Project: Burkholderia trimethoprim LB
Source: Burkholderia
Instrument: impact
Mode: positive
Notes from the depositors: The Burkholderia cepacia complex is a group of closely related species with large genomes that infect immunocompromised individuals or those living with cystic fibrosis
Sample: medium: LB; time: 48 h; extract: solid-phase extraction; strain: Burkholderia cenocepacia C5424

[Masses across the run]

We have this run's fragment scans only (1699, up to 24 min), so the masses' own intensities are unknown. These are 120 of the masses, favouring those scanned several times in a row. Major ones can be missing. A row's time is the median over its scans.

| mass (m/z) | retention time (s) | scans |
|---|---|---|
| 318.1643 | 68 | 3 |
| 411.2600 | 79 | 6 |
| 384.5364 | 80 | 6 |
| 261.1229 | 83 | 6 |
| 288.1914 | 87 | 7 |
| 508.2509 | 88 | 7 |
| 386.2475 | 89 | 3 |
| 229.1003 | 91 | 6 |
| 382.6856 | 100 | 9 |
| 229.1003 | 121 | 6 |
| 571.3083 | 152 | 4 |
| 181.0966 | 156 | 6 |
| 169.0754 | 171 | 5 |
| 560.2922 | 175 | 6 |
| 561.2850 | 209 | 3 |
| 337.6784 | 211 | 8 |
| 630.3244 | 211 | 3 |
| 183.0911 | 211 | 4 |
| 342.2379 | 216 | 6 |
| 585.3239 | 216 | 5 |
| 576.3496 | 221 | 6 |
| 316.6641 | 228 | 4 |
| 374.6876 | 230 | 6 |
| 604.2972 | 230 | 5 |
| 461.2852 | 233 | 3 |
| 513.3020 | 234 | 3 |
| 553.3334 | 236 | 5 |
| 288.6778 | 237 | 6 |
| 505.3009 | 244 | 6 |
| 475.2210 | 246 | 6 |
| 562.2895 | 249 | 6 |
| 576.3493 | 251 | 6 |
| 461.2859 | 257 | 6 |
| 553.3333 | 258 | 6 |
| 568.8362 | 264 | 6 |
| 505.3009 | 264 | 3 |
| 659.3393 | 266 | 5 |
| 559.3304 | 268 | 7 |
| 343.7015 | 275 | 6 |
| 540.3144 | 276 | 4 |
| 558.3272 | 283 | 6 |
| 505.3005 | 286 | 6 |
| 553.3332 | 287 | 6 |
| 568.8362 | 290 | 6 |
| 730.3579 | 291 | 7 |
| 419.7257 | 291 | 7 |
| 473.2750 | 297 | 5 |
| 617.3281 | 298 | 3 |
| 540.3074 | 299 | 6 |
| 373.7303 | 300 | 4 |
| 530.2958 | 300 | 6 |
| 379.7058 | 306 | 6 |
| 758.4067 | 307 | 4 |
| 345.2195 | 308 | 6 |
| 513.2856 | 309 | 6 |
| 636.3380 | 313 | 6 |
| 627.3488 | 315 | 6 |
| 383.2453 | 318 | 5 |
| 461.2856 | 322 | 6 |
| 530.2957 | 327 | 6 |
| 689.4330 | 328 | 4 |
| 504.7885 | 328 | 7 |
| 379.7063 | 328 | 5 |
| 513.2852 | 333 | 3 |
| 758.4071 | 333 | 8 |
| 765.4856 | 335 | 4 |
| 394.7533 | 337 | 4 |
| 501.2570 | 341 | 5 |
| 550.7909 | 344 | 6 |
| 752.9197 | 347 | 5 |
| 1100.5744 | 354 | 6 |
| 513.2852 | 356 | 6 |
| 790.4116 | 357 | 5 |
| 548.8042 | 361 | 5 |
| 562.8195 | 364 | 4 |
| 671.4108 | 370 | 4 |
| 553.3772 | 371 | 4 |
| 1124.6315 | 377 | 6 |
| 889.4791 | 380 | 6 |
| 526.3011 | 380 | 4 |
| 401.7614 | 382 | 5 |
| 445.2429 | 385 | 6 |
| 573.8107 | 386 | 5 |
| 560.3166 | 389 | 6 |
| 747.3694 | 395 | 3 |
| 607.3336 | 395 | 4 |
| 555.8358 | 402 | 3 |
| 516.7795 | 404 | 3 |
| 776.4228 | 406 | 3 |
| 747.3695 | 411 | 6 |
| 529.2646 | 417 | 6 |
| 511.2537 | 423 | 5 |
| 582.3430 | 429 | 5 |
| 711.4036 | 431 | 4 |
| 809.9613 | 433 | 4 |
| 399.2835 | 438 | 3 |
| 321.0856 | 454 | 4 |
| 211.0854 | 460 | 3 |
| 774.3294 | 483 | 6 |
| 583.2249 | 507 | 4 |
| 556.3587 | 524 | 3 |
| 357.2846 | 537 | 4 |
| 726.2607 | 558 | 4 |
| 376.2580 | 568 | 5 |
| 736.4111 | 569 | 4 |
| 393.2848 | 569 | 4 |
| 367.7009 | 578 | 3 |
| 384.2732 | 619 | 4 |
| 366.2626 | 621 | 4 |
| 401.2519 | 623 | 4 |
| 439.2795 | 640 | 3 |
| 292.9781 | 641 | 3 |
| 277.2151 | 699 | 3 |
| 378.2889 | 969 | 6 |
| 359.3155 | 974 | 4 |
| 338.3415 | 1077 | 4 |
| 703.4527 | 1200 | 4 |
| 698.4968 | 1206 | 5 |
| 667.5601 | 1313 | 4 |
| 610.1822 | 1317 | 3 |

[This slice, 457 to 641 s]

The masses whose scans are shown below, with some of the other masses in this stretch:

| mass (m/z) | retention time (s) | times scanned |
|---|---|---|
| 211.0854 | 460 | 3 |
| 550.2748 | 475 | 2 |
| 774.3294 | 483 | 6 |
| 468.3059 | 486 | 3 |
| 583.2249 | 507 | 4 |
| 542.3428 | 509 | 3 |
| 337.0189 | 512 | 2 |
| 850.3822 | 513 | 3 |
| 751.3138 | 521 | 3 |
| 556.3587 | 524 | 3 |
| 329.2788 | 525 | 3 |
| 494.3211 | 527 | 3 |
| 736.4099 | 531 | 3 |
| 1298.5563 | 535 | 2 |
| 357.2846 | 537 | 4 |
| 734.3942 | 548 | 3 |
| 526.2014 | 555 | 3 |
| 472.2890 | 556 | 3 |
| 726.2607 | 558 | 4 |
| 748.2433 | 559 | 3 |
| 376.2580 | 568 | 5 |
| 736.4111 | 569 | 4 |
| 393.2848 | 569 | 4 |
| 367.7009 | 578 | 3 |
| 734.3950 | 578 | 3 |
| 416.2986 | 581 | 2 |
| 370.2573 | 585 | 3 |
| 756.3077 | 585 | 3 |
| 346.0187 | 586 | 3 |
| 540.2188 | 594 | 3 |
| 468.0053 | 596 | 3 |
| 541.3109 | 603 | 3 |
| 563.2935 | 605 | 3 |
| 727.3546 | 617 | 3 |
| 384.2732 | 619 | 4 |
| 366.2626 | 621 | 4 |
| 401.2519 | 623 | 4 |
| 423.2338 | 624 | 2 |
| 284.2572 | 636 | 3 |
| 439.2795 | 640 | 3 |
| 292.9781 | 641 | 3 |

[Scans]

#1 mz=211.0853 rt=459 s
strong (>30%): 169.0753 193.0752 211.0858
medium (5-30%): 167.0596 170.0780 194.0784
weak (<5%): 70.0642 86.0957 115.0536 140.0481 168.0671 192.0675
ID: Putatively 1-acetyl beta carboline (C13H10N2O, [M+H]+): c12ccccc1c1ccnc(C(C)=O)c1[nH]2. Class: Alkaloids and derivatives > Harmala alkaloids.
Assigned peaks:
m/z 211.0858 precursor
m/z 193.0752 C13H9N2+
m/z 169.0753 C11H9N2+
m/z 167.0596 C11H7N2+

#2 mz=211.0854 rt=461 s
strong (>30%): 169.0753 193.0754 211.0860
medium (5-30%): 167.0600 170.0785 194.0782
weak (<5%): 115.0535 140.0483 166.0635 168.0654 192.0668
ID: Level 2: 1-acetyl beta carboline | C13H10N2O | [M+H]+ | CC(=O)c1nccc2c1[nH]c1ccccc12 A positional isomer or stereoisomer could give the same spectrum. Compound class: Alkaloids and derivatives / Harmala alkaloids.
Assigned peaks:
m/z 211.0860 precursor
m/z 193.0754 C13H9N2+
m/z 169.0753 C11H9N2+
m/z 167.0600 C11H7N2+
m/z 166.0635 C12H8N+

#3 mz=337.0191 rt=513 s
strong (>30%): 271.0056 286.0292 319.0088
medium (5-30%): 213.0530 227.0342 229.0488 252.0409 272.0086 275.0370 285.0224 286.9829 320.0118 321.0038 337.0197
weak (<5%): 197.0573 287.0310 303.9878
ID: Likely formula C15H12O5S2 ([M+H]+, ion C15H13O5S2+).
Assigned peaks:
m/z 337.0197 precursor
m/z 319.0088 C15H11O4S2+
m/z 286.0292 C15H10O4S+•
m/z 275.0370 C14H11O4S+
m/z 252.0409 C15H8O4+•
m/z 229.0488 C13H9O4+
m/z 227.0342 C13H7O4+
m/z 213.0530 C13H9O3+

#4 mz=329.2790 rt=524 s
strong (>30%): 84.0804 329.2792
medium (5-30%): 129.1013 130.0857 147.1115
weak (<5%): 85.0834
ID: [M+H]+, C18H36N2O3, CCCCCCCCCCCC(=O)NC(CCCCN)C(=O)O, Lys-C12:0 [level 2] The spectrum does not place double bonds or branches. Belongs to Organic acids and derivatives / Carboxylic acids and derivatives.
Assigned peaks:
m/z 329.2792 precursor
m/z 147.1115 C6H15N2O2+
m/z 130.0857 C6H12NO2+
m/z 129.1013 C6H13N2O+
m/z 84.0804 C5H10N+

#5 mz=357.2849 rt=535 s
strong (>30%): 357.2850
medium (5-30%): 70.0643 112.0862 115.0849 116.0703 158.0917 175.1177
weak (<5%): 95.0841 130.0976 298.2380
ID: Tentative: Arg-C12:0 (C18H36N4O3, [M+H]+), CCCCCCCCCCCC(=O)NC(CCCN=C(N)N)C(=O)O, or a close isomer. Branching and double-bond position are not determined by this spectrum. (Carboxylic acids and derivatives).
Assigned peaks:
m/z 357.2850 precursor
m/z 298.2380 C17H32NO3+
m/z 175.1177 C6H15N4O2+
m/z 158.0917 C6H12N3O2+
m/z 130.0976 C5H12N3O+
m/z 116.0703 C5H10NO2+
m/z 112.0862 C5H10N3+
m/z 95.0841 C7H11+
m/z 70.0643 C4H8N+

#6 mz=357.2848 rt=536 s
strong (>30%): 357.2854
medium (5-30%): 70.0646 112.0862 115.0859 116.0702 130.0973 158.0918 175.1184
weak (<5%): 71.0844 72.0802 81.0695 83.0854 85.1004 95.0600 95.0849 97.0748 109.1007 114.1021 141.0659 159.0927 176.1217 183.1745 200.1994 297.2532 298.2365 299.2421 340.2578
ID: Arg-C12:0, C18H36N4O3, [M+H]+, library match (level 2). SMILES CCCCCCCCCCCC(=O)NC(CCCN=C(N)N)C(=O)O Branching and double-bond position are not determined by this spectrum. Class: Organic acids and derivatives / Carboxylic acids and derivatives.
Assigned peaks:
m/z 357.2854 precursor
m/z 340.2578 C18H34N3O3+
m/z 298.2365 C17H32NO3+
m/z 297.2532 C17H33N2O2+
m/z 200.1994 C12H26NO+
m/z 183.1745 C12H23O+
m/z 175.1184 C6H15N4O2+
m/z 158.0918 C6H12N3O2+
m/z 130.0973 C5H12N3O+
m/z 116.0702 C5H10NO2+
m/z 115.0859 C5H11N2O+
m/z 114.1021 C5H12N3+
m/z 112.0862 C5H10N3+
m/z 109.1007 C8H13+
m/z 97.0748 C5H9N2+
m/z 95.0849 C7H11+
m/z 95.0600 C5H7N2+
m/z 85.1004 C6H13+
m/z 83.0854 C6H11+
m/z 81.0695 C6H9+
m/z 72.0802 C4H10N+
m/z 71.0844 C5H11+
m/z 70.0646 C4H8N+

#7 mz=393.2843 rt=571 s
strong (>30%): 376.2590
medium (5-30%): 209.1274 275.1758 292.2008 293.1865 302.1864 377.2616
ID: Ion formula C21H37N4O3+; adduct and structure open. Likely class: Benzene and substituted derivatives.
Assigned peaks:
m/z 376.2590 C21H34N3O3+
m/z 302.1864 C19H26O3+•
m/z 293.1865 C16H25N2O3+
m/z 292.2008 C16H26N3O2+
m/z 275.1758 C16H23N2O2+
m/z 209.1274 C11H17N2O2+

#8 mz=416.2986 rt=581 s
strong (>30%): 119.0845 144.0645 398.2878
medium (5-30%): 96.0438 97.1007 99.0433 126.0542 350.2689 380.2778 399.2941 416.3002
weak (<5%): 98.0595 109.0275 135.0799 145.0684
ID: Best ion formula, uncertain: C22H42NO6+.
Assigned peaks:
m/z 416.3002 precursor
m/z 398.2878 C22H40NO5+
m/z 380.2778 C22H38NO4+
m/z 350.2689 C21H36NO3+
m/z 144.0645 C6H10NO3+
m/z 135.0799 C9H11O+
m/z 126.0542 C6H8NO2+
m/z 119.0845 C9H11+
m/z 109.0275 C6H5O2+
m/z 99.0433 C5H7O2+
m/z 98.0595 C5H8NO+
m/z 97.1007 C7H13+
m/z 96.0438 C5H6NO+

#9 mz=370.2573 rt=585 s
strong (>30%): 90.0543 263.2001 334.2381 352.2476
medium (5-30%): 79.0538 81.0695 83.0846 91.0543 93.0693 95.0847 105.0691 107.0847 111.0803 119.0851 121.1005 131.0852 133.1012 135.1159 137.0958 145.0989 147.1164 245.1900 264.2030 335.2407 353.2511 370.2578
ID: Ion formula C20H36NO5+; adduct and structure open.
Assigned peaks:
m/z 370.2578 precursor
m/z 352.2476 C20H34NO4+
m/z 334.2381 C20H32NO3+
m/z 263.2001 C17H27O2+
m/z 245.1900 C17H25O+
m/z 147.1164 C11H15+
m/z 137.0958 C9H13O+
m/z 135.1159 C10H15+
m/z 133.1012 C10H13+
m/z 131.0852 C10H11+
m/z 121.1005 C9H13+
m/z 119.0851 C9H11+
m/z 111.0803 C7H11O+
m/z 107.0847 C8H11+
m/z 105.0691 C8H9+
m/z 95.0847 C7H11+
m/z 93.0693 C7H9+
m/z 91.0543 C7H7+
m/z 90.0543 C3H8NO2+
m/z 83.0846 C6H11+
m/z 81.0695 C6H9+
m/z 79.0538 C6H7+

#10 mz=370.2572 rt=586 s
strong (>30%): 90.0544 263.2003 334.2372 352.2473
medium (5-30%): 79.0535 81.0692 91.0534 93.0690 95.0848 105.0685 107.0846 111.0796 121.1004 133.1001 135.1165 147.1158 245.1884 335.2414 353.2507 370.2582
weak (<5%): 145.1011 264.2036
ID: Ion formula C20H36NO5+; adduct and structure open.
Assigned peaks:
m/z 370.2582 precursor
m/z 352.2473 C20H34NO4+
m/z 334.2372 C20H32NO3+
m/z 263.2003 C17H27O2+
m/z 245.1884 C17H25O+
m/z 147.1158 C11H15+
m/z 145.1011 C11H13+
m/z 135.1165 C10H15+
m/z 133.1001 C10H13+
m/z 121.1004 C9H13+
m/z 111.0796 C7H11O+
m/z 107.0846 C8H11+
m/z 105.0685 C8H9+
m/z 95.0848 C7H11+
m/z 93.0690 C7H9+
m/z 91.0534 C7H7+
m/z 90.0544 C3H8NO2+
m/z 81.0692 C6H9+
m/z 79.0535 C6H7+

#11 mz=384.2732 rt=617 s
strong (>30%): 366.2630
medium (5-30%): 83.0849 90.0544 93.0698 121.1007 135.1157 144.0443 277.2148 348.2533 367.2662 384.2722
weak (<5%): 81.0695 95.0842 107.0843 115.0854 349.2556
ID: Likely formula C21H37NO5 ([M+H]+, ion C21H38NO5+).
Assigned peaks:
m/z 384.2722 precursor
m/z 366.2630 C21H36NO4+
m/z 348.2533 C21H34NO3+
m/z 277.2148 C18H29O2+
m/z 144.0443 C9H6NO+
m/z 135.1157 C10H15+
m/z 121.1007 C9H13+
m/z 107.0843 C8H11+
m/z 95.0842 C7H11+
m/z 93.0698 C7H9+
m/z 90.0544 C3H8NO2+
m/z 83.0849 C6H11+
m/z 81.0695 C6H9+

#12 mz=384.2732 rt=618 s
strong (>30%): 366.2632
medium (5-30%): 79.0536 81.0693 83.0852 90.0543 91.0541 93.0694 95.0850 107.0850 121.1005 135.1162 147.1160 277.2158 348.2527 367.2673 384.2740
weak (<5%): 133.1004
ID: Likely formula C21H37NO5 ([M+H]+, ion C21H38NO5+).
Assigned peaks:
m/z 384.2740 precursor
m/z 366.2632 C21H36NO4+
m/z 348.2527 C21H34NO3+
m/z 277.2158 C18H29O2+
m/z 147.1160 C11H15+
m/z 135.1162 C10H15+
m/z 133.1004 C10H13+
m/z 121.1005 C9H13+
m/z 107.0850 C8H11+
m/z 95.0850 C7H11+
m/z 93.0694 C7H9+
m/z 91.0541 C7H7+
m/z 90.0543 C3H8NO2+
m/z 83.0852 C6H11+
m/z 81.0693 C6H9+
m/z 79.0536 C6H7+

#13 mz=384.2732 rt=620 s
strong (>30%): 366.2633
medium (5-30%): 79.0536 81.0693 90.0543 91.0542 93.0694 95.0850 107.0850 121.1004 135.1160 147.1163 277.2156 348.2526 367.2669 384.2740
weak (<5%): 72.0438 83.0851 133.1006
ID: Likely formula C21H37NO5 ([M+H]+, ion C21H38NO5+).
Assigned peaks:
m/z 384.2740 precursor
m/z 366.2633 C21H36NO4+
m/z 348.2526 C21H34NO3+
m/z 277.2156 C18H29O2+
m/z 147.1163 C11H15+
m/z 135.1160 C10H15+
m/z 133.1006 C10H13+
m/z 121.1004 C9H13+
m/z 107.0850 C8H11+
m/z 95.0850 C7H11+
m/z 93.0694 C7H9+
m/z 91.0542 C7H7+
m/z 90.0543 C3H8NO2+
m/z 83.0851 C6H11+
m/z 81.0693 C6H9+
m/z 79.0536 C6H7+
m/z 72.0438 C3H6NO+

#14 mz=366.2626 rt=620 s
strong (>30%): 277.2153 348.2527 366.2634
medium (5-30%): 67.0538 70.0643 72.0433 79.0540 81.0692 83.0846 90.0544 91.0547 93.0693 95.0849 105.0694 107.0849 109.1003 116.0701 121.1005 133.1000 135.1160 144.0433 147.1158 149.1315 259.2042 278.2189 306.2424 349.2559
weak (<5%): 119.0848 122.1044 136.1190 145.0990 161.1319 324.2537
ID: Appears at about the same time as scan 11, and together they fit one molecule, C21H37NO5, as [M+H]+ there and [M+H-H2O]+ here. That would make the ion C21H36NO4+.
Assigned peaks:
m/z 366.2634 precursor
m/z 348.2527 C21H34NO3+
m/z 324.2537 C19H34NO3+
m/z 306.2424 C19H32NO2+
m/z 277.2153 C18H29O2+
m/z 259.2042 C18H27O+
m/z 161.1319 C12H17+
m/z 149.1315 C11H17+
m/z 147.1158 C11H15+
m/z 144.0433 C9H6NO+
m/z 135.1160 C10H15+
m/z 133.1000 C10H13+
m/z 121.1005 C9H13+
m/z 119.0848 C9H11+
m/z 116.0701 C5H10NO2+
m/z 109.1003 C8H13+
m/z 107.0849 C8H11+
m/z 105.0694 C8H9+
m/z 95.0849 C7H11+
m/z 93.0693 C7H9+
m/z 90.0544 C3H8NO2+
m/z 83.0846 C6H11+
m/z 81.0692 C6H9+
m/z 79.0540 C6H7+
m/z 72.0433 C3H6NO+
m/z 70.0643 C4H8N+
m/z 67.0538 C5H7+

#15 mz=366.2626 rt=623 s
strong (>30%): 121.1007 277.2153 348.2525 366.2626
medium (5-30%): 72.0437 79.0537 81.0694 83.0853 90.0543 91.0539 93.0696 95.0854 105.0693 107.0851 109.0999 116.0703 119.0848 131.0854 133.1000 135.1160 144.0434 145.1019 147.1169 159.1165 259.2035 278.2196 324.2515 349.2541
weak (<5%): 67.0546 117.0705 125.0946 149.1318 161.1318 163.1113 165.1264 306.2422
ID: Comes out with scan 11, and together they fit one molecule, C21H37NO5, as [M+H]+ there and [M+H-H2O]+ here. So this ion is probably C21H36NO4+.
Assigned peaks:
m/z 366.2626 precursor
m/z 348.2525 C21H34NO3+
m/z 324.2515 C19H34NO3+
m/z 306.2422 C19H32NO2+
m/z 277.2153 C18H29O2+
m/z 259.2035 C18H27O+
m/z 165.1264 C11H17O+
m/z 163.1113 C11H15O+
m/z 161.1318 C12H17+
m/z 159.1165 C12H15+
m/z 149.1318 C11H17+
m/z 147.1169 C11H15+
m/z 144.0434 C9H6NO+
m/z 135.1160 C10H15+
m/z 133.1000 C10H13+
m/z 131.0854 C10H11+
m/z 125.0946 C8H13O+
m/z 121.1007 C9H13+
m/z 119.0848 C9H11+
m/z 117.0705 C9H9+
m/z 116.0703 C5H10NO2+
m/z 109.0999 C8H13+
m/z 107.0851 C8H11+
m/z 105.0693 C8H9+
m/z 95.0854 C7H11+
m/z 93.0696 C7H9+
m/z 91.0539 C7H7+
m/z 90.0543 C3H8NO2+
m/z 83.0853 C6H11+
m/z 81.0694 C6H9+
m/z 79.0537 C6H7+
m/z 72.0437 C3H6NO+
m/z 67.0546 C5H7+

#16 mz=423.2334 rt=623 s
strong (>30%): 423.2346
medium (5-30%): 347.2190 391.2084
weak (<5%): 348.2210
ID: Likely formula C21H36O7 ([M+Na]+, ion C21H36NaO7+).
Assigned peaks:
m/z 423.2346 precursor
m/z 391.2084 C20H32NaO6+

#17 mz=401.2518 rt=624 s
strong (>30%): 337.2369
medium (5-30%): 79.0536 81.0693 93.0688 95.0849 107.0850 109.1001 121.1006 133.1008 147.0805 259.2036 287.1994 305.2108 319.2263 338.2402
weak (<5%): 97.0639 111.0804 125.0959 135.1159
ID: Elutes with scan 16, and the two masses fit one molecule, C21H36O7, as [M+Na]+ there and [M+H]+ here. That would make the ion C21H37O7+.
Assigned peaks:
m/z 337.2369 C20H33O4+
m/z 319.2263 C20H31O3+
m/z 305.2108 C19H29O3+
m/z 287.1994 C19H27O2+
m/z 259.2036 C18H27O+
m/z 147.0805 C10H11O+
m/z 135.1159 C10H15+
m/z 133.1008 C10H13+
m/z 125.0959 C8H13O+
m/z 121.1006 C9H13+
m/z 111.0804 C7H11O+
m/z 109.1001 C8H13+
m/z 107.0850 C8H11+
m/z 97.0639 C6H9O+
m/z 95.0849 C7H11+
m/z 93.0688 C7H9+
m/z 81.0693 C6H9+
m/z 79.0536 C6H7+

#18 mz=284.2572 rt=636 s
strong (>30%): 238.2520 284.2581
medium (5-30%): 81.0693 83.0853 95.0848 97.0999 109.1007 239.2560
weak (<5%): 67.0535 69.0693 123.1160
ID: Likely formula C17H33NO2 ([M+H]+, ion C17H34NO2+).
Structure candidates for C17H33NO2 [M+H]+, most likely first:
CCCCCCCCCCCC1CCCC(C(=O)O)N1 (in silico): 0.09
CCCCCCC=CCCCCCCCC(N)C(=O)O (in silico): 0.08
5-dodecylpyrrolidine-2-carboxylic acid, CCCCCCCCCCCCC1CCC(C(=O)O)N1: 0.08
none of these: 0.75
Assigned peaks:
m/z 284.2581 precursor
m/z 238.2520 C16H32N+
m/z 123.1160 C9H15+
m/z 109.1007 C8H13+
m/z 97.0999 C7H13+
m/z 95.0848 C7H11+
m/z 83.0853 C6H11+
m/z 81.0693 C6H9+
m/z 69.0693 C5H9+
m/z 67.0535 C5H7+

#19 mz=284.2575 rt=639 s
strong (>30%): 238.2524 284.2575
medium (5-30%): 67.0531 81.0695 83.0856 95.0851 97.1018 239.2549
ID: Likely formula C17H33NO2 ([M+H]+, ion C17H34NO2+).
Structure candidates for C17H33NO2 [M+H]+, most likely first:
CCCCCCCCCCCC1CCCC(C(=O)O)N1 (in silico): 0.09
CCCCCCC=CCCCCCCCC(N)C(=O)O (in silico): 0.08
5-dodecylpyrrolidine-2-carboxylic acid, CCCCCCCCCCCCC1CCC(C(=O)O)N1: 0.08
none of these: 0.75
Assigned peaks:
m/z 284.2575 precursor
m/z 238.2524 C16H32N+
m/z 97.1018 C7H13+
m/z 95.0851 C7H11+
m/z 83.0856 C6H11+
m/z 81.0695 C6H9+
m/z 67.0531 C5H7+

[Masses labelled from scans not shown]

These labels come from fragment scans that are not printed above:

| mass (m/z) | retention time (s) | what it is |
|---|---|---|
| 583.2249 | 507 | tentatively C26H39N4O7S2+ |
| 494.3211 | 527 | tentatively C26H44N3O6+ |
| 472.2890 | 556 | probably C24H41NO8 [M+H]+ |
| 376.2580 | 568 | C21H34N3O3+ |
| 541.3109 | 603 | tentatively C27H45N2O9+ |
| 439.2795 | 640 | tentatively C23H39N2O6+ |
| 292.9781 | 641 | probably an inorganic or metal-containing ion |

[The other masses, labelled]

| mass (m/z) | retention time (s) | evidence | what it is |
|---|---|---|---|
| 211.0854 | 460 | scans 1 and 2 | putatively 1-acetyl beta carboline, C13H10N2O [M+H]+ |
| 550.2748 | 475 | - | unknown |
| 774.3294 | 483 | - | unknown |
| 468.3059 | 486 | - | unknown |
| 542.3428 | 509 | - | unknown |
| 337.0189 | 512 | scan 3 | probably C15H12O5S2 [M+H]+ |
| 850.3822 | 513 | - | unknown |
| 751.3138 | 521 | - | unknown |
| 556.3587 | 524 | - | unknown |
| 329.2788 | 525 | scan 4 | putatively Lys-C12:0 or an isomer, C18H36N2O3 [M+H]+ |
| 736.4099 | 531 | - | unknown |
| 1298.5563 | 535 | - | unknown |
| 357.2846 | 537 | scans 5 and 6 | putatively Arg-C12:0 or an isomer, C18H36N4O3 [M+H]+ |
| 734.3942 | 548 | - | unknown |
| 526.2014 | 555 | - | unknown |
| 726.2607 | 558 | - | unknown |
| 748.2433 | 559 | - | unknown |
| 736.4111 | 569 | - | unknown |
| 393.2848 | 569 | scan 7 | C21H37N4O3+ |
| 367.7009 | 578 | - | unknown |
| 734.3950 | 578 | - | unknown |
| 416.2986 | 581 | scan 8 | tentatively C22H42NO6+ |
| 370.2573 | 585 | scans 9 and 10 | C20H36NO5+ |
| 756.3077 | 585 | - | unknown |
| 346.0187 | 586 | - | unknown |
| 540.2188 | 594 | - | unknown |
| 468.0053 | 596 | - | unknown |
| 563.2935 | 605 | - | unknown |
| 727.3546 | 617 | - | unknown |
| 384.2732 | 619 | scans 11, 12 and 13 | probably C21H37NO5 [M+H]+ |
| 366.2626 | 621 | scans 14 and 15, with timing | probably [M+H-H2O]+ of the molecule that gives 384.2732 (C21H37NO5) |
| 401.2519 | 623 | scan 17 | probably C21H36O7 [M+H]+ |
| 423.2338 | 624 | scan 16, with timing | probably [M+Na]+ of the molecule that gives 401.2519 (C21H36O7) |
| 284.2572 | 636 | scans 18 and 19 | probably C17H33NO2 [M+H]+ |

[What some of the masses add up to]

- At 619 s, 2 masses probably come from one molecule, C21H37NO5: 384.2732 [M+H]+ and 366.2626 [M+H-H2O]+.
- At 623 s, 2 masses probably come from one molecule, C21H36O7: 401.2519 [M+H]+ and 423.2338 [M+Na]+.